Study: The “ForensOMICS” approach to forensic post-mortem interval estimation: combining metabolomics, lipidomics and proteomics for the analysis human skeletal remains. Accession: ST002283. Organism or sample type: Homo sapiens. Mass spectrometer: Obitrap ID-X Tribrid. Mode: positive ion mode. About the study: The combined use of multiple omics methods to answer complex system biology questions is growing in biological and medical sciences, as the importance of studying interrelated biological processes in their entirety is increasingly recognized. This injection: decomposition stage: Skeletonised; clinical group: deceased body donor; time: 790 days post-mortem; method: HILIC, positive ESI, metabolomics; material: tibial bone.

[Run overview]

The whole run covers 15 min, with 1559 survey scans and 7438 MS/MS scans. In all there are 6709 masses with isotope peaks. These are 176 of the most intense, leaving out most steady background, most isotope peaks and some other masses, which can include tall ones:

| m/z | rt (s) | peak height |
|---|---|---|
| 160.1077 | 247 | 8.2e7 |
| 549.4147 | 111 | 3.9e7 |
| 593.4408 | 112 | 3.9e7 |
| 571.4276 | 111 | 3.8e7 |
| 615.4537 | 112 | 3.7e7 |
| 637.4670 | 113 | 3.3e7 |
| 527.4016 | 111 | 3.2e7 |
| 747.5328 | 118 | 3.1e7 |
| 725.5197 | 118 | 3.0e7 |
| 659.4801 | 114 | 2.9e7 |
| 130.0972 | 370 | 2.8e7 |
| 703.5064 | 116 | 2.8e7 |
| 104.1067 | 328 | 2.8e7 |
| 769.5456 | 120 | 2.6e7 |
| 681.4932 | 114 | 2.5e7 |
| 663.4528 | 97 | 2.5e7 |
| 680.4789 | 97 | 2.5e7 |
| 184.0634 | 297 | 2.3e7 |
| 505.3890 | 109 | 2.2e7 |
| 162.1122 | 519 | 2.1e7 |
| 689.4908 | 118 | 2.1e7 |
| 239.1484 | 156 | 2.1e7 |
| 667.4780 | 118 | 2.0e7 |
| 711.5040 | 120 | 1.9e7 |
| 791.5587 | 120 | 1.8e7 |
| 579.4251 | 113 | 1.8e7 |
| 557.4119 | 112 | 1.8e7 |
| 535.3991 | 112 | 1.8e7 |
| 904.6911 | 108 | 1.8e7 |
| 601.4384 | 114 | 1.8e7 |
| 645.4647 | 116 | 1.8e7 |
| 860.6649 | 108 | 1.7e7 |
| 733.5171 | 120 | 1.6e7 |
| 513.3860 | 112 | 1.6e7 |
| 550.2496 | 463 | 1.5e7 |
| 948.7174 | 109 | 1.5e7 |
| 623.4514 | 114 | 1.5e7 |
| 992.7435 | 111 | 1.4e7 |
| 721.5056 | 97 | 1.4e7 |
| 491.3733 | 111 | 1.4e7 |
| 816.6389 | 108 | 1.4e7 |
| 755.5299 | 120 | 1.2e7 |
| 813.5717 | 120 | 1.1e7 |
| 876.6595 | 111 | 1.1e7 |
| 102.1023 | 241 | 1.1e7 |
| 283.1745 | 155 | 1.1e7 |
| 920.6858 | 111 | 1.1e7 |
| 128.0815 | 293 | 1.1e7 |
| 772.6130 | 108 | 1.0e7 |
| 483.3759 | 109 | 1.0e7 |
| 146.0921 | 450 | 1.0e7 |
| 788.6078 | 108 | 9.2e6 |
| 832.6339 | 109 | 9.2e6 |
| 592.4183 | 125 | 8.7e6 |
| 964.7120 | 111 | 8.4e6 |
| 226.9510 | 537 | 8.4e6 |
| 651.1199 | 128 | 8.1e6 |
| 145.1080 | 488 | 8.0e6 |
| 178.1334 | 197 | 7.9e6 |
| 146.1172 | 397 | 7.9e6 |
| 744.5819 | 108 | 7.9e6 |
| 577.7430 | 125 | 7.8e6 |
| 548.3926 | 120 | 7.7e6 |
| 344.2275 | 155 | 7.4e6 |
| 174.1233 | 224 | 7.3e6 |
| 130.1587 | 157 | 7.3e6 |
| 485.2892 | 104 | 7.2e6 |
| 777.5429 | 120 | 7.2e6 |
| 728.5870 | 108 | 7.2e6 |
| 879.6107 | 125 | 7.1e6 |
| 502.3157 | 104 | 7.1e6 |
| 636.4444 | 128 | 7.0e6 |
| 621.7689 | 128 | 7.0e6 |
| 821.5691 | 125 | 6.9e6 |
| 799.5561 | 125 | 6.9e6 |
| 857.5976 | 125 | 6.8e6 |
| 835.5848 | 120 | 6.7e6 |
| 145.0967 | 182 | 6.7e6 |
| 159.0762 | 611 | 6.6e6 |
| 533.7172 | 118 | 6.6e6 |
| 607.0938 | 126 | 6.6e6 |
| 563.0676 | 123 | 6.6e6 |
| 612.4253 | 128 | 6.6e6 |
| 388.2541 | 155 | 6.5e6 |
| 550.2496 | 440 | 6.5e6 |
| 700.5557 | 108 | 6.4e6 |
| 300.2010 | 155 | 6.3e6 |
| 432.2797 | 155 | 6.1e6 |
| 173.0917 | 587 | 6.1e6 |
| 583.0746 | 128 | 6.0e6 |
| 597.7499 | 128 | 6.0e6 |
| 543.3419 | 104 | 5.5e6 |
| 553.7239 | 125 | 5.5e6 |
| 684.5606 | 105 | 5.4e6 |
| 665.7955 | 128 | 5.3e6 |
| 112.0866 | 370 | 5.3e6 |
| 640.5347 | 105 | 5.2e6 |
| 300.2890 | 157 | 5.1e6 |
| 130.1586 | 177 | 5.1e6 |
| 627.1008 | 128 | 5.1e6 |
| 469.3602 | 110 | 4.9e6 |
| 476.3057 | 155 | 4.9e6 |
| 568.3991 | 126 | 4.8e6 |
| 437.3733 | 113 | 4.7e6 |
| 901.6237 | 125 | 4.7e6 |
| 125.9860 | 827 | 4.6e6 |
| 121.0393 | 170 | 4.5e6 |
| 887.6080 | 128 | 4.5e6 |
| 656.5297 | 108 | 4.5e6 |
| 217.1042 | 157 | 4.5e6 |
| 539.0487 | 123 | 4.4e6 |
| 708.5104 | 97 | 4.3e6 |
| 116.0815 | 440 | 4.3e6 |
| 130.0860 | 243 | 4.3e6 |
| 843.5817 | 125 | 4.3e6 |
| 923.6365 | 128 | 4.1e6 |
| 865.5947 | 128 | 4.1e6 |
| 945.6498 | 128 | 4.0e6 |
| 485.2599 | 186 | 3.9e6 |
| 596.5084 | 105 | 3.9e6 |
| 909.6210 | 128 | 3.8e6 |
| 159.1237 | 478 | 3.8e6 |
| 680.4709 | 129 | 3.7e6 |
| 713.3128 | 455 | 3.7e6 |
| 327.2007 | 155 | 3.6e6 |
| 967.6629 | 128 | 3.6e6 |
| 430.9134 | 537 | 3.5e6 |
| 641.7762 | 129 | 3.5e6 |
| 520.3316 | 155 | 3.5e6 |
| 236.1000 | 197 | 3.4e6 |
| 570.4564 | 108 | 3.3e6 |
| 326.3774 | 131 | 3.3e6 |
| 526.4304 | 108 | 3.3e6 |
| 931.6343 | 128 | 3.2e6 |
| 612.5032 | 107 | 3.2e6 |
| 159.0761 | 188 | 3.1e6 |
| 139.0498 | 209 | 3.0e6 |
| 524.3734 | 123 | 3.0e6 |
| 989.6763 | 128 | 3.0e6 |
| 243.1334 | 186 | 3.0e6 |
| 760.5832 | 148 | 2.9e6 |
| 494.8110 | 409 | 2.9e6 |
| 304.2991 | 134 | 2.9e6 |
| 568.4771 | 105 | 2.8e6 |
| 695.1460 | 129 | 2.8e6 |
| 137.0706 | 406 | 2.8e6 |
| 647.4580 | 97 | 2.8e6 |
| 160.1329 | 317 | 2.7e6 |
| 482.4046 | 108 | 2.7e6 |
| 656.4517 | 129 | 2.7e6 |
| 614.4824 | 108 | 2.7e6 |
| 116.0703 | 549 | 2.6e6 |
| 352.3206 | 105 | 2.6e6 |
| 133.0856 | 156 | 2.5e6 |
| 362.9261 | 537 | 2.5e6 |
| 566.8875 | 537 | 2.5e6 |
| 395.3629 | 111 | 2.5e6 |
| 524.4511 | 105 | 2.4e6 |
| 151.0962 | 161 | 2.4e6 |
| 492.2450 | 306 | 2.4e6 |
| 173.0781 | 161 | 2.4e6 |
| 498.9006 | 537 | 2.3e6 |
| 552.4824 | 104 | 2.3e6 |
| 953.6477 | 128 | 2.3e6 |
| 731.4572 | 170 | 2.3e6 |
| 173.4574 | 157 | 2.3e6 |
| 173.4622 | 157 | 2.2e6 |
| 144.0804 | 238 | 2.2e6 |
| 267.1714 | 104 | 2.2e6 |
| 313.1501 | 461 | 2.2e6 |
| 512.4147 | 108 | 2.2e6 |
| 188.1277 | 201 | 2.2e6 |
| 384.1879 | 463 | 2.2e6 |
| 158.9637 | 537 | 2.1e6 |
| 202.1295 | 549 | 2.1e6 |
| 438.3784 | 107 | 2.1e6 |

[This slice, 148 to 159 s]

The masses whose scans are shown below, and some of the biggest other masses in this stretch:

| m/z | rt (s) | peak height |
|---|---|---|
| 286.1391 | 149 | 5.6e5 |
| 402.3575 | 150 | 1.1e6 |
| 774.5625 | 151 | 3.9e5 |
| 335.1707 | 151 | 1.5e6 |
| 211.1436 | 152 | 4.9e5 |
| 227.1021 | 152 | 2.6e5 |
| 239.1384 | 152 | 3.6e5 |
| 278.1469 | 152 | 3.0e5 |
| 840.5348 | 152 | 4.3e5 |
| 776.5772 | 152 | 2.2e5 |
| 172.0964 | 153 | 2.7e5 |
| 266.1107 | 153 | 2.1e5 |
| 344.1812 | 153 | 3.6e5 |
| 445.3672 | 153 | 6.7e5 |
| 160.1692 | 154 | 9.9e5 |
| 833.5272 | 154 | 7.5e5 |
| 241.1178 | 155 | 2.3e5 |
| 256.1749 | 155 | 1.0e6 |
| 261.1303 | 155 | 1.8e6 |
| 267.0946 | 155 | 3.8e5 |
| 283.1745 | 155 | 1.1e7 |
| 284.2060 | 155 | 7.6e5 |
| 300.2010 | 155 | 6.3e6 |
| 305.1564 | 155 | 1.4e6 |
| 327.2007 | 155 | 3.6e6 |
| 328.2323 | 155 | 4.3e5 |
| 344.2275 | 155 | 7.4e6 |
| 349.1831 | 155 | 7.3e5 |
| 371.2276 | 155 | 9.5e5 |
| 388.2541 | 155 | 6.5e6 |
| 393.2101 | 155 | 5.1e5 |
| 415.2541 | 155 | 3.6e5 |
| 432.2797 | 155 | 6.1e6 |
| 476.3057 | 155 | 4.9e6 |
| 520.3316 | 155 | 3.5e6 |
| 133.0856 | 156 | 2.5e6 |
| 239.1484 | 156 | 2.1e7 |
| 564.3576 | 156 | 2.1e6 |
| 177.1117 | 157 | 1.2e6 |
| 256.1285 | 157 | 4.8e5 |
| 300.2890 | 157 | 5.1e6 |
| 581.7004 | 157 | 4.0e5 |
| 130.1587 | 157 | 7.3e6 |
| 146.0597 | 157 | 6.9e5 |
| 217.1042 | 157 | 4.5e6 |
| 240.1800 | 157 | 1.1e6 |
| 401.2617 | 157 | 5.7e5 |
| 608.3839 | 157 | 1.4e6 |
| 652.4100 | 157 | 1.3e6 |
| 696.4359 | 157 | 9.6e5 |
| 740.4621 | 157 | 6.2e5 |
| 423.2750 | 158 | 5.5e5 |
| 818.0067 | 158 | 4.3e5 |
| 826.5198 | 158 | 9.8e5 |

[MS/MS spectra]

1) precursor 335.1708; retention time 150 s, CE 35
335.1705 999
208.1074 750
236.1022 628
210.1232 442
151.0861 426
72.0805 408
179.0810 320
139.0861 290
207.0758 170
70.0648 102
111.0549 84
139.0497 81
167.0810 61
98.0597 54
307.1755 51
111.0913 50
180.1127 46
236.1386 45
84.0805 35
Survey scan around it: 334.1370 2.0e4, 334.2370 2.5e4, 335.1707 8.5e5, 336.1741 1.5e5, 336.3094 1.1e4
Likely formula C16H22N4O4 ([M+H]+, ion C16H23N4O4+). (p = 0.94).
Fragment ions: m/z 335.1705 C16H23N4O4+ (precursor); m/z 307.1755 C15H23N4O3+ (loss of CO); m/z 236.1386 C12H18N3O2+ (loss of C4H5NO2); m/z 236.1022 C11H14N3O3+ (loss of C5H9NO); m/z 210.1232 C10H16N3O2+ (loss of C6H7NO2); m/z 208.1074 C10H14N3O2+ (loss of C6H9NO2); m/z 207.0758 C10H11N2O3+ (loss of C6H12N2O); m/z 180.1127 C9H14N3O+ (loss of C7H9NO3); m/z 179.0810 C9H11N2O2+ (loss of C7H12N2O2); m/z 167.0810 C8H11N2O2+ (loss of C8H12N2O2); m/z 151.0861 C8H11N2O+ (loss of C8H12N2O3); m/z 139.0861 C7H11N2O+ (loss of C9H12N2O3); m/z 139.0497 C6H7N2O2+ (loss of C10H16N2O2); m/z 111.0913 C6H11N2+; m/z 111.0549 C5H7N2O+; m/z 98.0597 C5H8NO+; m/z 84.0805 C5H10N+; m/z 72.0805 C4H10N+; m/z 70.0648 C4H8N+

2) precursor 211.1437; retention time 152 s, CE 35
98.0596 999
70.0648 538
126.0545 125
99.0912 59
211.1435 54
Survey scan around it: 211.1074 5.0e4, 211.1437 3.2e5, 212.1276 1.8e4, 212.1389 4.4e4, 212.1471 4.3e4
Ion formula C11H19N2O2+; adduct and structure open. (p = 1.00). Likely class: Carboxylic acids and derivatives.
Fragment ions: m/z 211.1435 C11H19N2O2+ (precursor); m/z 126.0545 C6H8NO2+ (loss of C5H11N); m/z 99.0912 C5H11N2+ (loss of C6H8O2); m/z 98.0596 C5H8NO+ (loss of C6H11NO); m/z 70.0648 C4H8N+ (loss of C7H11NO2)

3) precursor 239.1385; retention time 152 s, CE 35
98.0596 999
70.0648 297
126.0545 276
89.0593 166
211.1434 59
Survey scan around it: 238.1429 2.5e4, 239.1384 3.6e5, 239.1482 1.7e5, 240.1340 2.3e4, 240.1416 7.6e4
Ion formula C12H19N2O3+; adduct and structure open. (p = 0.99).
Structure candidates for C12H18N2O3 [M+H]+, most likely first: O=C1CCCN1CC(=O)N1CC(O)(C2CC2)C1 (0.13); something else (0.87)
Fragment ions: m/z 211.1434 C11H19N2O2+ (loss of CO); m/z 126.0545 C6H8NO2+ (loss of C6H11NO); m/z 98.0596 C5H8NO+ (loss of C7H11NO2); m/z 70.0648 C4H8N+ (loss of C8H11NO3)

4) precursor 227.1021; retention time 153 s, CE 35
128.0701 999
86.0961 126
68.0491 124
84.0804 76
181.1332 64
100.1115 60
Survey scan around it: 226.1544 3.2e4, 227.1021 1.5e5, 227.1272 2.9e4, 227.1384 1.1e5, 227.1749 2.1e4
Likely formula C10H14N2O4 ([M+H]+, ion C10H15N2O4+). (p = 0.75) Likely class: Carboxylic acids and derivatives. The spectrum may be mixed.
Fragment ions: m/z 128.0701 C6H10NO2+ (loss of C4H5NO2); m/z 86.0961 C5H12N+ (loss of C5H3NO4); m/z 84.0804 C5H10N+ (loss of C5H5NO4); m/z 68.0491 C4H6N+ (loss of C6H9NO4)

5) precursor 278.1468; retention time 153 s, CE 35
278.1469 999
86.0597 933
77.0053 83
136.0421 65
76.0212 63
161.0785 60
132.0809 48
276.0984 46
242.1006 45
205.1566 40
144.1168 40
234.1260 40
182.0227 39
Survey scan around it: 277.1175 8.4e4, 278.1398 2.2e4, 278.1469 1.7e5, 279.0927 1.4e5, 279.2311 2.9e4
Best ion formula, uncertain: C12H21N3NaO3+. Another ion of the same compound would help confirm this. (p = 0.73).
Fragment ions: m/z 278.1469 C12H21N3NaO3+ (precursor); m/z 132.0809 C9H10N+; m/z 86.0597 C4H8NO+ (loss of C8H13N2NaO2)

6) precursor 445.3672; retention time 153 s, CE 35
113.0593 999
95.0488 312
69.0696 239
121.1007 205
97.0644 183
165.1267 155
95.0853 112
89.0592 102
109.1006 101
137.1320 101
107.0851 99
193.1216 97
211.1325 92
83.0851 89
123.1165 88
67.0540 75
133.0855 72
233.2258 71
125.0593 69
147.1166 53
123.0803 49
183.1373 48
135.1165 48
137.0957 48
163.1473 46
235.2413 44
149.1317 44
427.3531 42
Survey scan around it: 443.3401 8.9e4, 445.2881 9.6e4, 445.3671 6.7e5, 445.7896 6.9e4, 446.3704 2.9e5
Best ion formula, uncertain: C29H49O3+. (p = 0.84).
Fragment ions: m/z 235.2413 C17H31+; m/z 233.2258 C17H29+; m/z 211.1325 C12H19O3+; m/z 193.1216 C12H17O2+; m/z 183.1373 C11H19O2+; m/z 165.1267 C11H17O+; m/z 163.1473 C12H19+; m/z 149.1317 C11H17+; m/z 147.1166 C11H15+; m/z 137.1320 C10H17+; m/z 137.0957 C9H13O+; m/z 135.1165 C10H15+; m/z 125.0593 C7H9O2+; m/z 123.1165 C9H15+; m/z 123.0803 C8H11O+; m/z 121.1007 C9H13+; m/z 113.0593 C6H9O2+; m/z 109.1006 C8H13+; m/z 107.0851 C8H11+; m/z 97.0644 C6H9O+; m/z 95.0853 C7H11+; m/z 95.0488 C6H7O+; m/z 83.0851 C6H11+; m/z 69.0696 C5H9+; m/z 67.0540 C5H7+

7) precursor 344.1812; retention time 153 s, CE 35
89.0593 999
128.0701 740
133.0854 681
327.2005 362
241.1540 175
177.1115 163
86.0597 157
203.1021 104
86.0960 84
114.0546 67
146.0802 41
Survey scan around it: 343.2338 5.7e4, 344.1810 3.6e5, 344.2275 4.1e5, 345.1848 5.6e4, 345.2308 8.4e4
Best ion formula, uncertain: C15H26N3O6+. (p = 0.51) The spectrum may be mixed.
Fragment ions: m/z 241.1540 C12H21N2O3+ (loss of C3H5NO3); m/z 203.1021 C8H15N2O4+ (loss of C7H11NO2); m/z 177.1115 C8H17O4+ (loss of C7H9N3O2); m/z 146.0802 C6H12NO3+ (loss of C9H14N2O3); m/z 133.0854 C6H13O3+; m/z 128.0701 C6H10NO2+; m/z 114.0546 C5H8NO2+; m/z 89.0593 C4H9O2+; m/z 86.0960 C5H12N+; m/z 86.0597 C4H8NO+

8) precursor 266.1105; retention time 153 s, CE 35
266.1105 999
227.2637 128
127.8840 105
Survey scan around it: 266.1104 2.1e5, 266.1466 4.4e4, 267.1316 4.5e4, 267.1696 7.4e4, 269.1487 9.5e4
Best ion formula, uncertain: C10H17N3NaO4+. Another ion of the same compound would help confirm this.

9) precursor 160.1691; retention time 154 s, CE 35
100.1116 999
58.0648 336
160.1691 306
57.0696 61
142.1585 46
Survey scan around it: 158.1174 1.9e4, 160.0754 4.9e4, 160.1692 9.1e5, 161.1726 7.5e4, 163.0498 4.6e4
Likely formula C9H21NO ([M+H]+, ion C9H22NO+). (p = 0.98).
Structure candidates for C9H21NO [M+H]+, most likely first: 4-[butyl(methyl)amino]butan-2-ol, CCCCN(C)CCC(C)O (in silico) (0.15); something else (0.85)
Fragment ions: m/z 160.1691 C9H22NO+ (precursor); m/z 142.1585 C9H20N+ (loss of H2O); m/z 100.1116 C6H14N+ (loss of C3H8O); m/z 58.0648 C3H8N+ (loss of C6H14O); m/z 57.0696 C4H9+ (loss of C5H13NO)

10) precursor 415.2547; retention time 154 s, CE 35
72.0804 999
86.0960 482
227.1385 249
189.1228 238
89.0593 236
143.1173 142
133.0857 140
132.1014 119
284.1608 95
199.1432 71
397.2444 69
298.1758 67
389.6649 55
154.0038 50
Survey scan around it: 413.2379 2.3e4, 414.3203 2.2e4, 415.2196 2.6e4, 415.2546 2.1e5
Likely formula C19H34N4O6 ([M+H]+, ion C19H35N4O6+). (p = 0.94).
Fragment ions: m/z 298.1758 C14H24N3O4+ (loss of C5H11NO2); m/z 227.1385 C11H19N2O3+ (loss of C8H16N2O3); m/z 199.1432 C10H19N2O2+; m/z 189.1228 C8H17N2O3+; m/z 143.1173 C7H15N2O+; m/z 133.0857 C6H13O3+; m/z 132.1014 C6H14NO2+; m/z 89.0593 C4H9O2+; m/z 86.0960 C5H12N+; m/z 72.0804 C4H10N+

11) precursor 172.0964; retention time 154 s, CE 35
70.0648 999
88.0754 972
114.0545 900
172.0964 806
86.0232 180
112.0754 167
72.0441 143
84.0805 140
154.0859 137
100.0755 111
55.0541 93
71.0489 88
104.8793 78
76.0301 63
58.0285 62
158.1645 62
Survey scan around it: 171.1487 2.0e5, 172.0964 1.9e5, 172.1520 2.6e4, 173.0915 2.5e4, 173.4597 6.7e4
Ion formula C8H14NO3+; adduct and structure open. (p = 1.00).
Fragment ions: m/z 172.0964 C8H14NO3+ (precursor); m/z 154.0859 C8H12NO2+ (loss of H2O); m/z 114.0545 C5H8NO2+ (loss of C3H6O); m/z 112.0754 C6H10NO+ (loss of C2H4O2); m/z 100.0755 C5H10NO+ (loss of C3H4O2); m/z 88.0754 C4H10NO+ (loss of C4H4O2); m/z 86.0232 C3H4NO2+ (loss of C5H10O); m/z 84.0805 C5H10N+ (loss of C3H4O3); m/z 72.0441 C3H6NO+ (loss of C5H8O2); m/z 71.0489 C4H7O+ (loss of C4H7NO2); m/z 70.0648 C4H8N+ (loss of C4H6O3); m/z 58.0285 C2H4NO+ (loss of C6H10O2); m/z 55.0541 C4H7+ (loss of C4H7NO3)

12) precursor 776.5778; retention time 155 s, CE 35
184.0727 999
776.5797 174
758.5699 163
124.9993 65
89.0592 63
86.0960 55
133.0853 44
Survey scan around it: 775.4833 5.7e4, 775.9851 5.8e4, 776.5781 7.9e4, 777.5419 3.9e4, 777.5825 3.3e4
A weak lead: PC 34:1;O, C42H82NO9P, [M+H]+. (p = 0.53).
Fragment ions: m/z 776.5797 C42H83NO9P+ (precursor); m/z 184.0727 C5H15NO4P+; m/z 124.9993 C2H6O4P+; m/z 86.0960 C5H12N+

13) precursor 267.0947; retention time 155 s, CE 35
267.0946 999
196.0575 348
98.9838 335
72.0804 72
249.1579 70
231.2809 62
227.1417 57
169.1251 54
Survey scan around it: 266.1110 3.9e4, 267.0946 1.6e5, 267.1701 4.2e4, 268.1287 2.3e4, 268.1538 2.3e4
Formula candidates: C10H16N2NaO5+, score 0.19.

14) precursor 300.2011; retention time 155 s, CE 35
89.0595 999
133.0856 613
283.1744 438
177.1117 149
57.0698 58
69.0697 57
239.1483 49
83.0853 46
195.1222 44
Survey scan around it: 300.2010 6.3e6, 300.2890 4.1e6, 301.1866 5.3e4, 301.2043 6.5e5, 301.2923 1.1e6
[M+NH4]+ of C12H26O7: Hexaethylene glycol, OCCOCCOCCOCCOCCOCCO. (p = 0.92). Likely class: Organooxygen compounds.
Structure candidates for C12H26O7 [M+NH4]+, most likely first: Hexaethylene glycol, OCCOCCOCCOCCOCCOCCO (0.92); something else (0.08)
Fragment ions: m/z 283.1744 C12H27O7+ (loss of NH3); m/z 239.1483 C10H23O6+ (piece *OCCOCCOCCOCCOCCO); m/z 195.1222 C8H19O5+ (piece *OCCOCCOCCOCCO); m/z 133.0856 C6H13O3+ (piece *CCOCCOCCO); m/z 89.0595 C4H9O2+ (piece *CCOCCO); m/z 83.0853 C6H11+; m/z 69.0697 C5H9+; m/z 57.0698 C4H9+

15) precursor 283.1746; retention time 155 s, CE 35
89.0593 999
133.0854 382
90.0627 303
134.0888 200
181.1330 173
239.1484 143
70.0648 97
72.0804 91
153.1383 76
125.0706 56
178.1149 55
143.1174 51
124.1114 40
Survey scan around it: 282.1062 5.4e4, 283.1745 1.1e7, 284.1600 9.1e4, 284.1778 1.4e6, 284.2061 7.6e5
Elutes with scan 14, and the two masses fit one molecule, C12H26O7, as [M+NH4]+ there and [M+H]+ here. The ion is then C12H27O7+.
Fragment ions: m/z 239.1484 C10H23O6+ (loss of C2H4O); m/z 133.0854 C6H13O3+ (loss of C6H14O4); m/z 89.0593 C4H9O2+ (loss of C8H18O5)

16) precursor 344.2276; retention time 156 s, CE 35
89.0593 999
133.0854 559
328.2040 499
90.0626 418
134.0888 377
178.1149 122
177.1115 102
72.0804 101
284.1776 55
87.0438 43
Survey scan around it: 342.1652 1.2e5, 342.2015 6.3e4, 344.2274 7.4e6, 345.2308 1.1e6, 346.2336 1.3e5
[M+NH4]+ of C14H30O8; best candidate, uncertain: heptaethylene glycol, OCCOCCOCCOCCOCCOCCOCCO. (p = 0.68). Likely class: Organooxygen compounds.
Structure candidates for C14H30O8 [M+NH4]+, most likely first: heptaethylene glycol, OCCOCCOCCOCCOCCOCCOCCO (0.68); something else (0.32)
Fragment ions: m/z 177.1115 C8H17O4+; m/z 133.0854 C6H13O3+; m/z 89.0593 C4H9O2+; m/z 87.0438 C4H7O2+

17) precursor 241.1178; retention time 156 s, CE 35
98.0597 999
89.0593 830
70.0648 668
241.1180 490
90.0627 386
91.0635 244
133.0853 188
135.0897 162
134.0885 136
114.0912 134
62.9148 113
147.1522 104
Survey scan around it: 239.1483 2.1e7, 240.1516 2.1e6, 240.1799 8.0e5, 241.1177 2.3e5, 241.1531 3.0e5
Best ion formula, uncertain: C11H17N2O4+. (p = 0.86) Likely class: Carboxylic acids and derivatives. The spectrum may be mixed.
Fragment ions: m/z 241.1180 C11H17N2O4+ (precursor); m/z 133.0853 C6H13O3+ (loss of C5H4N2O); m/z 114.0912 C6H12NO+ (loss of C5H5NO3); m/z 98.0597 C5H8NO+ (loss of C6H9NO3); m/z 89.0593 C4H9O2+ (loss of C7H8N2O2); m/z 70.0648 C4H8N+ (loss of C7H9NO4)

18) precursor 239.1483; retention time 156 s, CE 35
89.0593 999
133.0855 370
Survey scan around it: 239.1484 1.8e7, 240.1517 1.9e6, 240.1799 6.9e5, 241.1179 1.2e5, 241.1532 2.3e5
Ion formula C10H23O6+; adduct and structure open. (p = 1.00). Likely class: Organooxygen compounds.
Fragment ions: m/z 133.0855 C6H13O3+ (loss of C4H10O3); m/z 89.0593 C4H9O2+ (loss of C6H14O4)

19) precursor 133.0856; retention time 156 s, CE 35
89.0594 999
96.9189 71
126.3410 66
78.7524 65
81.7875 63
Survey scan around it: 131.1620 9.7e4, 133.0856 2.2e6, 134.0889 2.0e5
Appears at about the same time as scan 16, whose fragments include this mass, so it may be a piece formed before the scan. Without that clue: Ion formula C6H13O3+; adduct and structure open. May be an in-source fragment. (p = 0.98).
Fragment ions: m/z 89.0594 C4H9O2+ (loss of C2H4O)

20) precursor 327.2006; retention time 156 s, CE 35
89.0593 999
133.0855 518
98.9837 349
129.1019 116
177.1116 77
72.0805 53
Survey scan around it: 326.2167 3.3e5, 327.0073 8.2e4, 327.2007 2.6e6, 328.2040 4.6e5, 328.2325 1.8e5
Elutes with scan 16, and the two masses fit one molecule, C14H30O8, as [M+NH4]+ there and [M+H]+ here. Without that clue: Unknown.

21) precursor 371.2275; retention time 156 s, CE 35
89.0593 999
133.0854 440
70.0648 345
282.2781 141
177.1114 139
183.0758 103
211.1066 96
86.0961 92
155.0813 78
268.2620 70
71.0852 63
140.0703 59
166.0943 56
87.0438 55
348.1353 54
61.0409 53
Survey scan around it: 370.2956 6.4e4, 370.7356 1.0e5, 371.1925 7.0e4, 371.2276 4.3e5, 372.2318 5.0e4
Formula candidates: C17H31N4O5+, score 0.20.

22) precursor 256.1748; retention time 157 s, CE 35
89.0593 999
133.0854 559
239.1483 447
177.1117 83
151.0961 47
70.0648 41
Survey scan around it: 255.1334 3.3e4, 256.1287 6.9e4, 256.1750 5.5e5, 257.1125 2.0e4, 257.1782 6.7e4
Appears at about the same time as scan 18, and the two masses fit one molecule, C10H22O6, as [M+H]+ there and [M+NH4]+ here. [M+NH4]+ of C10H22O6: pentaethylene glycol, OCCOCCOCCOCCOCCO. (p = 0.91). Likely class: Organooxygen compounds.
Structure candidates for C10H22O6 [M+NH4]+, most likely first: pentaethylene glycol, OCCOCCOCCOCCOCCO (0.91); something else (0.09)
Fragment ions: m/z 239.1483 C10H23O6+ (loss of NH3); m/z 177.1117 C8H17O4+ (piece *CCOCCOCCOCCO); m/z 151.0961 C6H15O4+ (piece *OCCOCCOCCO); m/z 133.0854 C6H13O3+ (piece *CCOCCOCCO); m/z 89.0593 C4H9O2+ (piece *CCOCCO)

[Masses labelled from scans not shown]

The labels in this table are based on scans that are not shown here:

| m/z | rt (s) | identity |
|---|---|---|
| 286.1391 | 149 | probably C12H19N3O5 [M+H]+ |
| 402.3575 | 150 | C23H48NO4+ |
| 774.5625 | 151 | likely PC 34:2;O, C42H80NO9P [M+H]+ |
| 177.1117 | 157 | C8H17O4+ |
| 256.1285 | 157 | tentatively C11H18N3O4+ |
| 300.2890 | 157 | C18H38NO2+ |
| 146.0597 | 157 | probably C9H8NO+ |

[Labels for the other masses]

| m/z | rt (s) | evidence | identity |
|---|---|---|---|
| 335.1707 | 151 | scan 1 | probably C16H22N4O4 [M+H]+ |
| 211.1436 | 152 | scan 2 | C11H19N2O2+ |
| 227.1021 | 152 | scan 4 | probably C10H14N2O4 [M+H]+ (the spectrum may be mixed) |
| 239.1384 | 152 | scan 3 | C12H19N2O3+ |
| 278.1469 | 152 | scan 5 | tentatively C12H21N3NaO3+ |
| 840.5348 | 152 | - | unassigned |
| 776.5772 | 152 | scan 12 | tentatively PC 34:1;O, C42H82NO9P [M+H]+ |
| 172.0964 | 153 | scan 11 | C8H14NO3+ |
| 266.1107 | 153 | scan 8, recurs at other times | tentatively C10H17N3NaO4+ (perhaps background, or a peak's tail) |
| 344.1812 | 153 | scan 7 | tentatively C15H26N3O6+ (the spectrum may be mixed) |
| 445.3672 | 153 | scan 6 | tentatively C29H49O3+ |
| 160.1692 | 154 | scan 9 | probably C9H21NO [M+H]+ |
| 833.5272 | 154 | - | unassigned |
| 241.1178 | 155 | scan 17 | tentatively C11H17N2O4+ (the spectrum may be mixed) |
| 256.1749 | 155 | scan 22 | pentaethylene glycol, C10H22O6 [M+NH4]+, usually a lab contaminant |
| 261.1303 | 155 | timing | probably [M+Na]+ of the molecule that gives 256.1749 (pentaethylene glycol), usually a lab contaminant |
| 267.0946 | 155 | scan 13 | unassigned |
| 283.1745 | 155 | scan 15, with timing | probably [M+H]+ of the molecule that gives 300.2010 (Hexaethylene glycol), usually a lab contaminant |
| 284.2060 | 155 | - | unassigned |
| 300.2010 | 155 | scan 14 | Hexaethylene glycol, C12H26O7 [M+NH4]+, usually a lab contaminant |
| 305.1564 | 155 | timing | probably [M+Na]+ of the molecule that gives 300.2010 (Hexaethylene glycol), usually a lab contaminant |
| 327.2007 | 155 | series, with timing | probably [M+H]+ of the molecule that gives 344.2275 (tentatively heptaethylene glycol), usually a lab contaminant |
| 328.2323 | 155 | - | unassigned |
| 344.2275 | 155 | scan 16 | tentatively heptaethylene glycol, C14H30O8 [M+NH4]+, usually a lab contaminant |
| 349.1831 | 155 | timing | probably [M+Na]+ of the molecule that gives 344.2275 (tentatively heptaethylene glycol), usually a lab contaminant |
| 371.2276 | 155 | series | probably a PEG-type polymer or detergent, one of a series with steps of C2H4O |
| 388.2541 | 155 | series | probably a PEG-type polymer or detergent, one of a series with steps of C2H4O |
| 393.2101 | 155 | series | probably a PEG-type polymer or detergent, one of a series with steps of C2H4O |
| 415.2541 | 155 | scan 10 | probably C19H34N4O6 [M+H]+ |
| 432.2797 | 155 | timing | probably [M+NH4]+ of the molecule that gives 415.2541 (C19H34N4O6) |
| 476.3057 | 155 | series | probably a PEG-type polymer or detergent, one of a series with steps of C2H4O |
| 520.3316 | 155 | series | probably a PEG-type polymer or detergent, one of a series with steps of C2H4O |
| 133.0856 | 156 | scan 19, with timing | C6H13O3+, probably an in-source fragment of the molecule that gives 344.2275 (tentatively heptaethylene glycol), usually a lab contaminant |
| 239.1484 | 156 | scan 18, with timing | probably [M+H]+ of the molecule that gives 256.1749 (pentaethylene glycol), usually a lab contaminant |
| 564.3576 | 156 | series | probably a PEG-type polymer or detergent, one of a series with steps of C2H4O |
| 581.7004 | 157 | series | probably a PEG-type polymer or detergent, one of a series with steps of C2H4O |
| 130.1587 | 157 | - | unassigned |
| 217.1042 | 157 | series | probably a PEG-type polymer or detergent, one of a series with steps of C2H4O |
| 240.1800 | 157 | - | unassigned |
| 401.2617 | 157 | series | probably a PEG-type polymer or detergent, one of a series with steps of C2H4O |
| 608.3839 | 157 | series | probably a PEG-type polymer or detergent, one of a series with steps of C2H4O |
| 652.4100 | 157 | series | probably a PEG-type polymer or detergent, one of a series with steps of C2H4O |
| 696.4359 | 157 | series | probably a PEG-type polymer or detergent, one of a series with steps of C2H4O |
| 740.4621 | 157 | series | probably a PEG-type polymer or detergent, one of a series with steps of C2H4O |
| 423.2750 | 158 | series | probably a PEG-type polymer or detergent, one of a series with steps of C2H4O |
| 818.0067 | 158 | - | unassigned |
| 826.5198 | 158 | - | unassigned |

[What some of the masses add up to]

- At 155 s, 3 masses probably come from one molecule, Hexaethylene glycol (C12H26O7), usually a lab contaminant: 300.2010 [M+NH4]+, 283.1745 [M+H]+ and 305.1564 [M+Na]+.
- At 155 s, 3 masses probably come from one molecule, pentaethylene glycol (C10H22O6), usually a lab contaminant: 256.1749 [M+NH4]+, 239.1484 [M+H]+ and 261.1303 [M+Na]+.
- At 155 s, 4 masses probably come from one molecule, tentatively heptaethylene glycol (C14H30O8), usually a lab contaminant: 344.2275 [M+NH4]+, 327.2007 [M+H]+, 349.1831 [M+Na]+ and 133.0856 fragment.
- At 155 s, 2 masses probably come from one molecule, C19H34N4O6: 415.2541 [M+H]+ and 432.2797 [M+NH4]+.